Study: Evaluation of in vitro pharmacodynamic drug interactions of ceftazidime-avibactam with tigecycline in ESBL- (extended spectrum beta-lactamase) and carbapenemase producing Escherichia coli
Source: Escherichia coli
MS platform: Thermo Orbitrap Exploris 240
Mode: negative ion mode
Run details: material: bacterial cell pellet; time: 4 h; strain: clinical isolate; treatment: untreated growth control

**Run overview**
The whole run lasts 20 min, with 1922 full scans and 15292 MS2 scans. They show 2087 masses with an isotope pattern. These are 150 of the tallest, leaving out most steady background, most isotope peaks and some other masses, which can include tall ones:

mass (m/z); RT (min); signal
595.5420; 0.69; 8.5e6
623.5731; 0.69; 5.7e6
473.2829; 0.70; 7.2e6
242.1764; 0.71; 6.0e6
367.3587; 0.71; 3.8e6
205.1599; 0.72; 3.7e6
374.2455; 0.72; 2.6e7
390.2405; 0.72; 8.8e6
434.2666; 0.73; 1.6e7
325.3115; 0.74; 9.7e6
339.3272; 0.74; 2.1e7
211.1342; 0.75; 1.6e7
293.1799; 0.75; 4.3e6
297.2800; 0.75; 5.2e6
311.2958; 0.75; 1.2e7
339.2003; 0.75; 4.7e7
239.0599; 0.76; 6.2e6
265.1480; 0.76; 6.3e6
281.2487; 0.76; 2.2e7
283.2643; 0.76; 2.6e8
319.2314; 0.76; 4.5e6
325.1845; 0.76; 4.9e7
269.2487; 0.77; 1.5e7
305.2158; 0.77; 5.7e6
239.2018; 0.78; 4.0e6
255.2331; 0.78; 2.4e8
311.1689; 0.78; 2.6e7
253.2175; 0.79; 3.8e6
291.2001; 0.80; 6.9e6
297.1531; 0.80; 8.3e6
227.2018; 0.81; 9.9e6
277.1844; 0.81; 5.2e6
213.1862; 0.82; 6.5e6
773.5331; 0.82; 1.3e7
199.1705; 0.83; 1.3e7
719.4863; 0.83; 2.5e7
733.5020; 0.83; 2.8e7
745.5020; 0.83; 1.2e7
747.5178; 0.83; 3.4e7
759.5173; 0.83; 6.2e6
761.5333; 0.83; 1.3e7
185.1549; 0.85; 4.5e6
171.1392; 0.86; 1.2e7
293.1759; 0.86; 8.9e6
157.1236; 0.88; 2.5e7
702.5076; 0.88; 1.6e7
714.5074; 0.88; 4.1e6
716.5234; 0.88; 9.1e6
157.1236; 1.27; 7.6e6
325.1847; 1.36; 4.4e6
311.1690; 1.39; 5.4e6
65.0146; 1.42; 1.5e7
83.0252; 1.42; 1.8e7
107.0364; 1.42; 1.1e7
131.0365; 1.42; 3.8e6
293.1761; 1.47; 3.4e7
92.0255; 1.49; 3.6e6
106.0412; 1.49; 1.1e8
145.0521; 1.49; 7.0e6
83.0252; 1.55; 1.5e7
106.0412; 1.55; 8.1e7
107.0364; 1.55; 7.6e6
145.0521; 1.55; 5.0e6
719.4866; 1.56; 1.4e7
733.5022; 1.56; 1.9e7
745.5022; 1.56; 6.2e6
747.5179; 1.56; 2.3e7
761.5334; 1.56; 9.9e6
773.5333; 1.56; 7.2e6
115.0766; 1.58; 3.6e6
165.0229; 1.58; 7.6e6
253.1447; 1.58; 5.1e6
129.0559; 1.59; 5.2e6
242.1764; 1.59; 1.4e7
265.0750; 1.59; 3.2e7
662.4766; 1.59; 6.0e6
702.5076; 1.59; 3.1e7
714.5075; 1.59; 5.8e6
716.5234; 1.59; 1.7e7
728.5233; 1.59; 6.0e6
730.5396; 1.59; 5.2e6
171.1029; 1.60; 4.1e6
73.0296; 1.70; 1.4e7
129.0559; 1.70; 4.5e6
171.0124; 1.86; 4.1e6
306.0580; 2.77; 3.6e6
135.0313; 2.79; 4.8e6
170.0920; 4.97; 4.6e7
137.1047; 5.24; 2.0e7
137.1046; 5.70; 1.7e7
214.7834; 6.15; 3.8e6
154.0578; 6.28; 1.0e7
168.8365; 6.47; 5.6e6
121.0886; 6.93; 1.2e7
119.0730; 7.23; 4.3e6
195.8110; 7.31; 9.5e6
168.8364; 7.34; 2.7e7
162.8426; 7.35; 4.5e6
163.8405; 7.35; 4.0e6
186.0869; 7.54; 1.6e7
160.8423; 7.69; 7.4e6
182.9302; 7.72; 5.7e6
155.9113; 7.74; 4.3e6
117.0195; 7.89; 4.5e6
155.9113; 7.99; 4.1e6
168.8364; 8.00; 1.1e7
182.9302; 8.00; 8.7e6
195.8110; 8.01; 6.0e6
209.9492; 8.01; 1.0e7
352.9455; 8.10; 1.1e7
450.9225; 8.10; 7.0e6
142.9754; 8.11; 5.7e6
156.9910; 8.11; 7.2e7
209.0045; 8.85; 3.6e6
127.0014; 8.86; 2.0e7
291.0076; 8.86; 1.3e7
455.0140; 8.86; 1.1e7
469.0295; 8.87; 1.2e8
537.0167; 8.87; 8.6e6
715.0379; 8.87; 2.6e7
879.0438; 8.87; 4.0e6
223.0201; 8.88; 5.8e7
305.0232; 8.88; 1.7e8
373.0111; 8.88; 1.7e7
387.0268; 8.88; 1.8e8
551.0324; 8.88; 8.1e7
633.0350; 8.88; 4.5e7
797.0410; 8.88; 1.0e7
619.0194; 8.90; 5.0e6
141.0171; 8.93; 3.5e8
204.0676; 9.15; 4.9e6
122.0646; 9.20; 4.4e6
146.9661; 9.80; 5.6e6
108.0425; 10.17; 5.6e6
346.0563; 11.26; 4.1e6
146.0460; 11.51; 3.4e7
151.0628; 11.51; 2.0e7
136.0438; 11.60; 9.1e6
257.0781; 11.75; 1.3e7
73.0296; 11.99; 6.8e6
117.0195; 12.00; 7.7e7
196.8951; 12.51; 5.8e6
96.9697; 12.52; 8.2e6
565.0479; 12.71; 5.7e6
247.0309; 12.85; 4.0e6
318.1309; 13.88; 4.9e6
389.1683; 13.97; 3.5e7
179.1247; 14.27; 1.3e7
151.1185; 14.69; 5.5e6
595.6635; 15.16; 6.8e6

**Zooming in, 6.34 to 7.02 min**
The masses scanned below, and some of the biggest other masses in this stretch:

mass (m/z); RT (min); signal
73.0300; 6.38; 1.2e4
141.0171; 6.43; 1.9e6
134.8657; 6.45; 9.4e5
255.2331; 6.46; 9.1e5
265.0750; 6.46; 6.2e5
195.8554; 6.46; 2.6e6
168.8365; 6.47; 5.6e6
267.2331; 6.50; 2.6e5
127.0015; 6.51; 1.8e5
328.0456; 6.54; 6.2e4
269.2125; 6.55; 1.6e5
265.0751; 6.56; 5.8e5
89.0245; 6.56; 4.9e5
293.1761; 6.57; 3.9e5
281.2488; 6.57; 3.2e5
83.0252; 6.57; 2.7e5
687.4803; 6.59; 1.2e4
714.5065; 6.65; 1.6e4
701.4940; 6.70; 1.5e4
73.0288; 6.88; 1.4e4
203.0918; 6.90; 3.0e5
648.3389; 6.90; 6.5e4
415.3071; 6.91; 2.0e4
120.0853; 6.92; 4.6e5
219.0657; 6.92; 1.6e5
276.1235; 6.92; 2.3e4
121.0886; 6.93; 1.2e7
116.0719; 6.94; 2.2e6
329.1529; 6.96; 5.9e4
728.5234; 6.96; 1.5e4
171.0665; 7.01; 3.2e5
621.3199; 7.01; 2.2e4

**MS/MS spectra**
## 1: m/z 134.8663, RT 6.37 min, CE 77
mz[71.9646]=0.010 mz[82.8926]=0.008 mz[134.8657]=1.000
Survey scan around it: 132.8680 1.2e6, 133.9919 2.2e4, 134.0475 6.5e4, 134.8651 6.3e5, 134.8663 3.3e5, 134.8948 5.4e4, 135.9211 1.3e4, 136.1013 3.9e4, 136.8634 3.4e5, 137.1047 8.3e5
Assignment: Likely inorganic or metal-containing ion. A better scan would help confirm this.

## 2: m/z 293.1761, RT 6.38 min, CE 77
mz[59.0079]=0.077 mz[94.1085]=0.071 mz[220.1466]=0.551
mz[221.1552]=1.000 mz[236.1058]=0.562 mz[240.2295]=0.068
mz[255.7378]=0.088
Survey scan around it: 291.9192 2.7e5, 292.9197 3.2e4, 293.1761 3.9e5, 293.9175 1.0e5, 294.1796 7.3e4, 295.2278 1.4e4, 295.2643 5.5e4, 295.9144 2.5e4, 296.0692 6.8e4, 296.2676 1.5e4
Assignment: Formula only (level 4): ion C17H25O4-; adduct uncertain.
Annotated peaks: 236.1058 C13H16O4-•; 221.1552 C14H21O2- (loss of C3H4O2); 220.1466 C14H20O2-•

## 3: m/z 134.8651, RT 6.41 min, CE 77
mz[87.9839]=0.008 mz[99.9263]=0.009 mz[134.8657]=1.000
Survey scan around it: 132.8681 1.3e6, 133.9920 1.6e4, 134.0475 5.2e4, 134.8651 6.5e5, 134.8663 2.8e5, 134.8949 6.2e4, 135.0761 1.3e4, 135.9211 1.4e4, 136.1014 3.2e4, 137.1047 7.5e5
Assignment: Likely inorganic or metal-containing ion. A better scan would help confirm this.

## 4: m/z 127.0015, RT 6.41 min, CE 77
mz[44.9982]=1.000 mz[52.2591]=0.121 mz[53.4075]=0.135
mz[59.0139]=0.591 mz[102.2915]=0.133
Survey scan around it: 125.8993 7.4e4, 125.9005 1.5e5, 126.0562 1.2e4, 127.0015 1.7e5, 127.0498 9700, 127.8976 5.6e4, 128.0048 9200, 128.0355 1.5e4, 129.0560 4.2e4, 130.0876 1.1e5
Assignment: Likely salt cluster ion: C3H4O4Na-.

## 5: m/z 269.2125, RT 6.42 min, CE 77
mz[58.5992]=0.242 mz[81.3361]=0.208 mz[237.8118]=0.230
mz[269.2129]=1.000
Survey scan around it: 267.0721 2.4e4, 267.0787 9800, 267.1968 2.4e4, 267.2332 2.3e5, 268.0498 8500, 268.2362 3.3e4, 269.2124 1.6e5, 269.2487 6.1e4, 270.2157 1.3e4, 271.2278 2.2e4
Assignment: Ion formula probably C16H29O3-. A better scan would help confirm this.

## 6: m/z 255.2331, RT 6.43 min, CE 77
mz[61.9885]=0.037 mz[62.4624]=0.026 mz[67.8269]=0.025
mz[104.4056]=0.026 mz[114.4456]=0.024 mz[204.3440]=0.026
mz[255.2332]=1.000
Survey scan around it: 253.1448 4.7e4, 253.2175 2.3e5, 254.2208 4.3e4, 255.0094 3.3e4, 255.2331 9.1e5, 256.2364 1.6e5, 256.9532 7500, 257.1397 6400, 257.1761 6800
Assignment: Composition C16H31O2-; not identified further. A better scan would help confirm this.

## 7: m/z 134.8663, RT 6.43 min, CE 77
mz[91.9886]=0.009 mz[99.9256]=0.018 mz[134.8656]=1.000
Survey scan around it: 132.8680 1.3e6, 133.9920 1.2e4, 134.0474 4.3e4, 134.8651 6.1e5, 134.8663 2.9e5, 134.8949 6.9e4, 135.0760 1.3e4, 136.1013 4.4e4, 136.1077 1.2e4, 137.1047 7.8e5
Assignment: Likely inorganic or metal-containing ion. A better scan would help confirm this.

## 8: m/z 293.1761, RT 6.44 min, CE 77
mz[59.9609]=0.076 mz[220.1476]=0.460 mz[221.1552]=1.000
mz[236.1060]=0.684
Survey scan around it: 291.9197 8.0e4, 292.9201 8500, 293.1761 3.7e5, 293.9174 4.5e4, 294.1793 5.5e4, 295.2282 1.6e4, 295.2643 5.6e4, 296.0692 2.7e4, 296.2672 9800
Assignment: Likely formula C17H26O4 ([M-H]-, ion C17H25O4-).
Possible structures for C17H26O4 [M-H]- (probability): 0.36 CC(C)(C)C1=CC(O)(CCC(=O)O)C=C(C(C)(C)C)C1=O; 0.04 CCOC(=O)C1=CC(O)(C(C)(C)C)C(=O)C(C(C)(C)C)=C1; 0.04 (3,5-ditert-butyl-4-hydroxyphenyl) 3-hydroxypropanoate, CC(C)(C)c1cc(OC(=O)CCO)cc(C(C)(C)C)c1O; 0.56 other
Annotated peaks: 236.1060 C13H16O4-•; 221.1552 C14H21O2- (loss of C3H4O2); 220.1476 C14H20O2-•

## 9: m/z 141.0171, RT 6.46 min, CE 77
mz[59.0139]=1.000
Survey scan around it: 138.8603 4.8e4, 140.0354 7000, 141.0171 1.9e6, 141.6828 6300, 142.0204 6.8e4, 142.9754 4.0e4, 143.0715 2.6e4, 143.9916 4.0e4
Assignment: Ion formula probably C4H6NaO4-. Another ion of the same compound would help confirm this.
Annotated peaks: 59.0139 C2H3O2- (loss of C2H3NaO2)

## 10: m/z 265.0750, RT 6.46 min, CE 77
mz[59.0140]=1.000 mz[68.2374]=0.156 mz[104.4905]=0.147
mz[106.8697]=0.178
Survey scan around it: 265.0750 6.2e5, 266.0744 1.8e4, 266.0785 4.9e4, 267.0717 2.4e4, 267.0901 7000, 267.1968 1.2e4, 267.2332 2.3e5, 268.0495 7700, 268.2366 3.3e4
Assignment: Likely formula C10H18O6S ([M-H]-, ion C10H17O6S-). A better scan would help confirm this.
Annotated peaks: 59.0140 C2H3O2-

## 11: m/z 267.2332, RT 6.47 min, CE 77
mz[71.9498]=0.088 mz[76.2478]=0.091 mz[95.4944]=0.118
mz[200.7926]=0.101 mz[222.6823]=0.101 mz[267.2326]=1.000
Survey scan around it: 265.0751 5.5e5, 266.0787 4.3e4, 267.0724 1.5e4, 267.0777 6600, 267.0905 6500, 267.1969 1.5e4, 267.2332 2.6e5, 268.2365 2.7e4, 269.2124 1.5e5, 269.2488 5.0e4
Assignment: Ion formula probably C17H31O2-. A better scan would help confirm this.

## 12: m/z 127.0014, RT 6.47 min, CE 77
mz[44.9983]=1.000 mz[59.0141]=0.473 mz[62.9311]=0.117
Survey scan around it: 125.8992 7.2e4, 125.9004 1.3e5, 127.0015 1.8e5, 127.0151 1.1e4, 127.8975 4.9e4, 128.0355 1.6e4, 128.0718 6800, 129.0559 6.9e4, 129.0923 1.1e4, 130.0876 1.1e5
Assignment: Likely salt cluster ion: C3H4O4Na-. A better scan would help confirm this.

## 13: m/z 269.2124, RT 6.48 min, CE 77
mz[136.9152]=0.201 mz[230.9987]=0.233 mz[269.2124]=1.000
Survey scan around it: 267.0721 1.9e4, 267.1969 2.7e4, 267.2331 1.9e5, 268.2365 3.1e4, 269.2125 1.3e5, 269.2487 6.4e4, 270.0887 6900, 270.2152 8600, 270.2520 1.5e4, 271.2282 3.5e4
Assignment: Ion formula probably C16H29O3-. A better scan would help confirm this.

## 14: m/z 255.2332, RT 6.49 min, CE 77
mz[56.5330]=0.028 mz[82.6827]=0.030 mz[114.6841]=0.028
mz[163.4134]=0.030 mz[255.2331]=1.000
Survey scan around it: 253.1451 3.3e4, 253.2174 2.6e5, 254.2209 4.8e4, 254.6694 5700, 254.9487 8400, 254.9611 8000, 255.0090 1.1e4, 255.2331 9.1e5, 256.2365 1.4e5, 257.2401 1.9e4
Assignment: Composition C16H31O2-; not identified further. A better scan would help confirm this.

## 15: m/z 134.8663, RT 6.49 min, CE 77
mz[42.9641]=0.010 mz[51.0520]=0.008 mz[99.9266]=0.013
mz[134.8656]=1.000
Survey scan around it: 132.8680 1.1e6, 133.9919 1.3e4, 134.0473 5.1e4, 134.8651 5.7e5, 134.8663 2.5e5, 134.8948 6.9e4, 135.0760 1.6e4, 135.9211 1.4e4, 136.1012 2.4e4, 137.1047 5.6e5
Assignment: Likely inorganic or metal-containing ion. A better scan would help confirm this.

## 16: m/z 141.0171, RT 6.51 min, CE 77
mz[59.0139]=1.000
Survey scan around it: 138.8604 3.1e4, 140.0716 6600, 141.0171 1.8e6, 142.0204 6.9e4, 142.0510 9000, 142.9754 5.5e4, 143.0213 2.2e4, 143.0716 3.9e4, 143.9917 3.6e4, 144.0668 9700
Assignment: Ion formula probably C4H6NaO4-. Another ion of the same compound would help confirm this.
Annotated peaks: 59.0139 C2H3O2- (loss of C2H3NaO2)

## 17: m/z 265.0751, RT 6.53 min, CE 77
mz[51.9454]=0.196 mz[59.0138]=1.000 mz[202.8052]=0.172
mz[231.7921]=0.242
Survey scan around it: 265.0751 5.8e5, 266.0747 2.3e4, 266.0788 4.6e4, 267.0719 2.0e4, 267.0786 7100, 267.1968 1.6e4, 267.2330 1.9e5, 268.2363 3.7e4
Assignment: Ion formula probably C10H17O6S-.
Annotated peaks: 59.0138 C2H3O2-

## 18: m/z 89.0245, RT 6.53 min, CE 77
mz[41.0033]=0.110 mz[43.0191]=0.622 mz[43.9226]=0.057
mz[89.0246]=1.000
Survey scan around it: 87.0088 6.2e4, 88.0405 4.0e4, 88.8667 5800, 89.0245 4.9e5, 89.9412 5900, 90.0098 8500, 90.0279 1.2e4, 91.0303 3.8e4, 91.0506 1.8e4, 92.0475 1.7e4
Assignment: Composition C3H5O3-; not identified further.
Annotated peaks: 89.0246 C3H5O3- precursor; 43.0191 C2H3O- (loss of CH2O2); 41.0033 C2HO- (loss of CH4O2)

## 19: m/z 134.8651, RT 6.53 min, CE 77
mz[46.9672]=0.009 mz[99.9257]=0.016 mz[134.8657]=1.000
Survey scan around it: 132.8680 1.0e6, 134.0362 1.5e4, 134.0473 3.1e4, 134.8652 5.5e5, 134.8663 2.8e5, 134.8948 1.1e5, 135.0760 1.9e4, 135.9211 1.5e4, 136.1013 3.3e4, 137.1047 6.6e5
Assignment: Likely inorganic or metal-containing ion. A better scan would help confirm this.

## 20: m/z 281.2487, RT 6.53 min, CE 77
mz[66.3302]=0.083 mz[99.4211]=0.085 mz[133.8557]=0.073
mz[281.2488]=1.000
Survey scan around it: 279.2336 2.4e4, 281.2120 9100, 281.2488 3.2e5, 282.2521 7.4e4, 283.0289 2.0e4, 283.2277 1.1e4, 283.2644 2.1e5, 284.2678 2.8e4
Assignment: Composition C18H33O2-; not identified further. A better scan would help confirm this.

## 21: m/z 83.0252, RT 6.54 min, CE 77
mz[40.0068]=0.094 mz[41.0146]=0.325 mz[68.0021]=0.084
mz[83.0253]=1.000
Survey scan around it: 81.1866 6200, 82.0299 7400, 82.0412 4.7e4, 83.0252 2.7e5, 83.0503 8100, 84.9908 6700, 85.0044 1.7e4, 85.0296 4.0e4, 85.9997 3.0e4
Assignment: Likely formula C3H4N2O ([M-H]-, ion C3H3N2O-).
Possible structures for C3H4N2O [M-H]- (probability): 0.43 N-cyanoacetamide, CC(=O)NC#N; 0.57 other
Annotated peaks: 83.0253 C3H3N2O- precursor; 68.0021 C2N2O-•

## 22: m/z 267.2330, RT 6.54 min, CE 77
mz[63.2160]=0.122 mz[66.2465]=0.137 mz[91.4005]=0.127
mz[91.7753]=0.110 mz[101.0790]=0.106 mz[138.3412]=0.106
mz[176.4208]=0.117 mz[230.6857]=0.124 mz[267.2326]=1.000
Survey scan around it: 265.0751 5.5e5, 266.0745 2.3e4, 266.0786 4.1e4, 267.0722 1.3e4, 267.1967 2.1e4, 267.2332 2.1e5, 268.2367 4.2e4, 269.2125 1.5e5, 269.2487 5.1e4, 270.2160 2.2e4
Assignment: Ion formula probably C17H31O2-. A better scan would help confirm this.

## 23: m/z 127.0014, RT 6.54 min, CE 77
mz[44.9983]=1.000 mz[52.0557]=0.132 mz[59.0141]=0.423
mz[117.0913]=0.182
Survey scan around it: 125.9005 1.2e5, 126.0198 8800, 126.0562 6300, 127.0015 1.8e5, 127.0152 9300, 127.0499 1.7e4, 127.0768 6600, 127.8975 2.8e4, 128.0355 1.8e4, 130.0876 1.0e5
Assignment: Likely salt cluster ion: C3H4O4Na-. A better scan would help confirm this.

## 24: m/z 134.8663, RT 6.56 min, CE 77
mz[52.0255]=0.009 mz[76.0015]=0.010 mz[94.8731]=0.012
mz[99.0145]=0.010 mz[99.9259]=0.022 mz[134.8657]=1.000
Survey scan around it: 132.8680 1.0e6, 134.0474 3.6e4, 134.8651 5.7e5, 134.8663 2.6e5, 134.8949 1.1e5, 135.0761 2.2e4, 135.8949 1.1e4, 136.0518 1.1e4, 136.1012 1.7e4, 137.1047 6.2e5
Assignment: Likely inorganic or metal-containing ion. A better scan would help confirm this.

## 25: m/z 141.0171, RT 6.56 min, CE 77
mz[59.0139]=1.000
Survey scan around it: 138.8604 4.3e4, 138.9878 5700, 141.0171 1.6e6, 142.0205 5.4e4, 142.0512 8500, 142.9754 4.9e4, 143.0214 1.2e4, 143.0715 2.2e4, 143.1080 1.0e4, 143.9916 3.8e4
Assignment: Ion formula probably C4H6NaO4-. Another ion of the same compound would help confirm this.
Annotated peaks: 59.0139 C2H3O2- (loss of C2H3NaO2)

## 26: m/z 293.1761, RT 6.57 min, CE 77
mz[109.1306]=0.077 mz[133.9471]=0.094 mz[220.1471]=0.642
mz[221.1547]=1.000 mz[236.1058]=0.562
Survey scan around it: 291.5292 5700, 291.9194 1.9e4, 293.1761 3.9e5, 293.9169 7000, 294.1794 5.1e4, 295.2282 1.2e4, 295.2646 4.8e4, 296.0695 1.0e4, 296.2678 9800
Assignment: Formula candidates: C17H25O4- 0.87. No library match.

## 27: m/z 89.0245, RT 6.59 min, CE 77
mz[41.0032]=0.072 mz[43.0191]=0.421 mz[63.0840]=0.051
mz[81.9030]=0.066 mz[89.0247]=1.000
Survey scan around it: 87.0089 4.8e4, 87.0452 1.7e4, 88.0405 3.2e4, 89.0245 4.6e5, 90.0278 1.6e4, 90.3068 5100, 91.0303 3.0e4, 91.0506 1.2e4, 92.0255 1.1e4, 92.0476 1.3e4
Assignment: Composition C3H5O3-; not identified further.
Annotated peaks: 89.0247 C3H5O3- precursor; 43.0191 C2H3O- (loss of CH2O2); 41.0032 C2HO- (loss of CH4O2)

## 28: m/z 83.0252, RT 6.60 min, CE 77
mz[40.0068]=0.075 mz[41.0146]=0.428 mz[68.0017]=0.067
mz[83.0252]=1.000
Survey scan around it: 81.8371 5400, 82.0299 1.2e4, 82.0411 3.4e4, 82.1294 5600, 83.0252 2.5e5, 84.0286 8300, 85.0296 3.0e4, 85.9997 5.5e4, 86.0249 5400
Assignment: Likely formula C3H4N2O ([M-H]-, ion C3H3N2O-).
Possible structures for C3H4N2O [M-H]- (probability): 0.43 N-cyanoacetamide, CC(=O)NC#N; 0.57 other
Annotated peaks: 83.0252 C3H3N2O- precursor; 68.0017 C2N2O-•

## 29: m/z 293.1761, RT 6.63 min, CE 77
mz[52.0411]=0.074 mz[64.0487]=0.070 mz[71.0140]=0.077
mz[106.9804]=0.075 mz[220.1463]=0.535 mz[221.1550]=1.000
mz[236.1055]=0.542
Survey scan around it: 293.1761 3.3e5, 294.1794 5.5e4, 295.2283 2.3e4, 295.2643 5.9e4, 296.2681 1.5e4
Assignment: Level 4: C17H25O4-.
Annotated peaks: 236.1055 C13H16O4-•; 221.1550 C14H21O2- (loss of C3H4O2); 220.1463 C14H20O2-•; 71.0140 C3H3O2-

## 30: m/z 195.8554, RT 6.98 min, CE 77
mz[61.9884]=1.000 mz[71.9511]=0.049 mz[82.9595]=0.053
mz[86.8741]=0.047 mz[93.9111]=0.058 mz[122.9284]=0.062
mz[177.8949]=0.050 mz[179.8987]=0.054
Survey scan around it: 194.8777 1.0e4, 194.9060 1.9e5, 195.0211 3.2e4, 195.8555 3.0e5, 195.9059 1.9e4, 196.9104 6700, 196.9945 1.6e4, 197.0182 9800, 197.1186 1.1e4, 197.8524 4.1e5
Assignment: Likely inorganic or metal-containing ion.

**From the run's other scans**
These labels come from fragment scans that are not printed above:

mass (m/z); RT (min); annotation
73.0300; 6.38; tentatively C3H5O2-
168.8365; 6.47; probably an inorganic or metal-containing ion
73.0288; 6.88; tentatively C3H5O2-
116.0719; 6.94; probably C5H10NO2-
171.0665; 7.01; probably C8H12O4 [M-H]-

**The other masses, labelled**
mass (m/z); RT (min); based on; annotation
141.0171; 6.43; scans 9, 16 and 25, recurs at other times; tentatively C4H6NaO4- (perhaps background, or a peak's tail)
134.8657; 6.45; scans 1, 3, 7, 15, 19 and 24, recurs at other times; probably an inorganic or metal-containing ion (perhaps background, or a peak's tail)
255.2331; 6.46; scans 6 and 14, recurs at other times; probably C16H31O2- (perhaps background, or a peak's tail)
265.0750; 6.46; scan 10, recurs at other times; probably C10H18O6S [M-H]- (perhaps background, or a peak's tail)
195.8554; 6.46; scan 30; probably an inorganic or metal-containing ion
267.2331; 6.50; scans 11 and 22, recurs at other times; tentatively C17H31O2- (perhaps background, or a peak's tail)
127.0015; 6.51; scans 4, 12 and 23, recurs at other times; probably a salt cluster ion (perhaps background, or a peak's tail)
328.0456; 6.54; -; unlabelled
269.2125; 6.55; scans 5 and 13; tentatively C16H29O3-
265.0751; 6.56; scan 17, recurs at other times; tentatively C10H17O6S- (perhaps background, or a peak's tail)
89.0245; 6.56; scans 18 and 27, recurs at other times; C3H5O3- (perhaps background, or a peak's tail)
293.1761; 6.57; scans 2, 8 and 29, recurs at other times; probably C17H26O4 [M-H]- (perhaps background, or a peak's tail)
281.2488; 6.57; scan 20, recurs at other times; probably C18H33O2- (perhaps background, or a peak's tail)
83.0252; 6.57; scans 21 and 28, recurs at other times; probably C3H4N2O [M-H]- (perhaps background, or a peak's tail)
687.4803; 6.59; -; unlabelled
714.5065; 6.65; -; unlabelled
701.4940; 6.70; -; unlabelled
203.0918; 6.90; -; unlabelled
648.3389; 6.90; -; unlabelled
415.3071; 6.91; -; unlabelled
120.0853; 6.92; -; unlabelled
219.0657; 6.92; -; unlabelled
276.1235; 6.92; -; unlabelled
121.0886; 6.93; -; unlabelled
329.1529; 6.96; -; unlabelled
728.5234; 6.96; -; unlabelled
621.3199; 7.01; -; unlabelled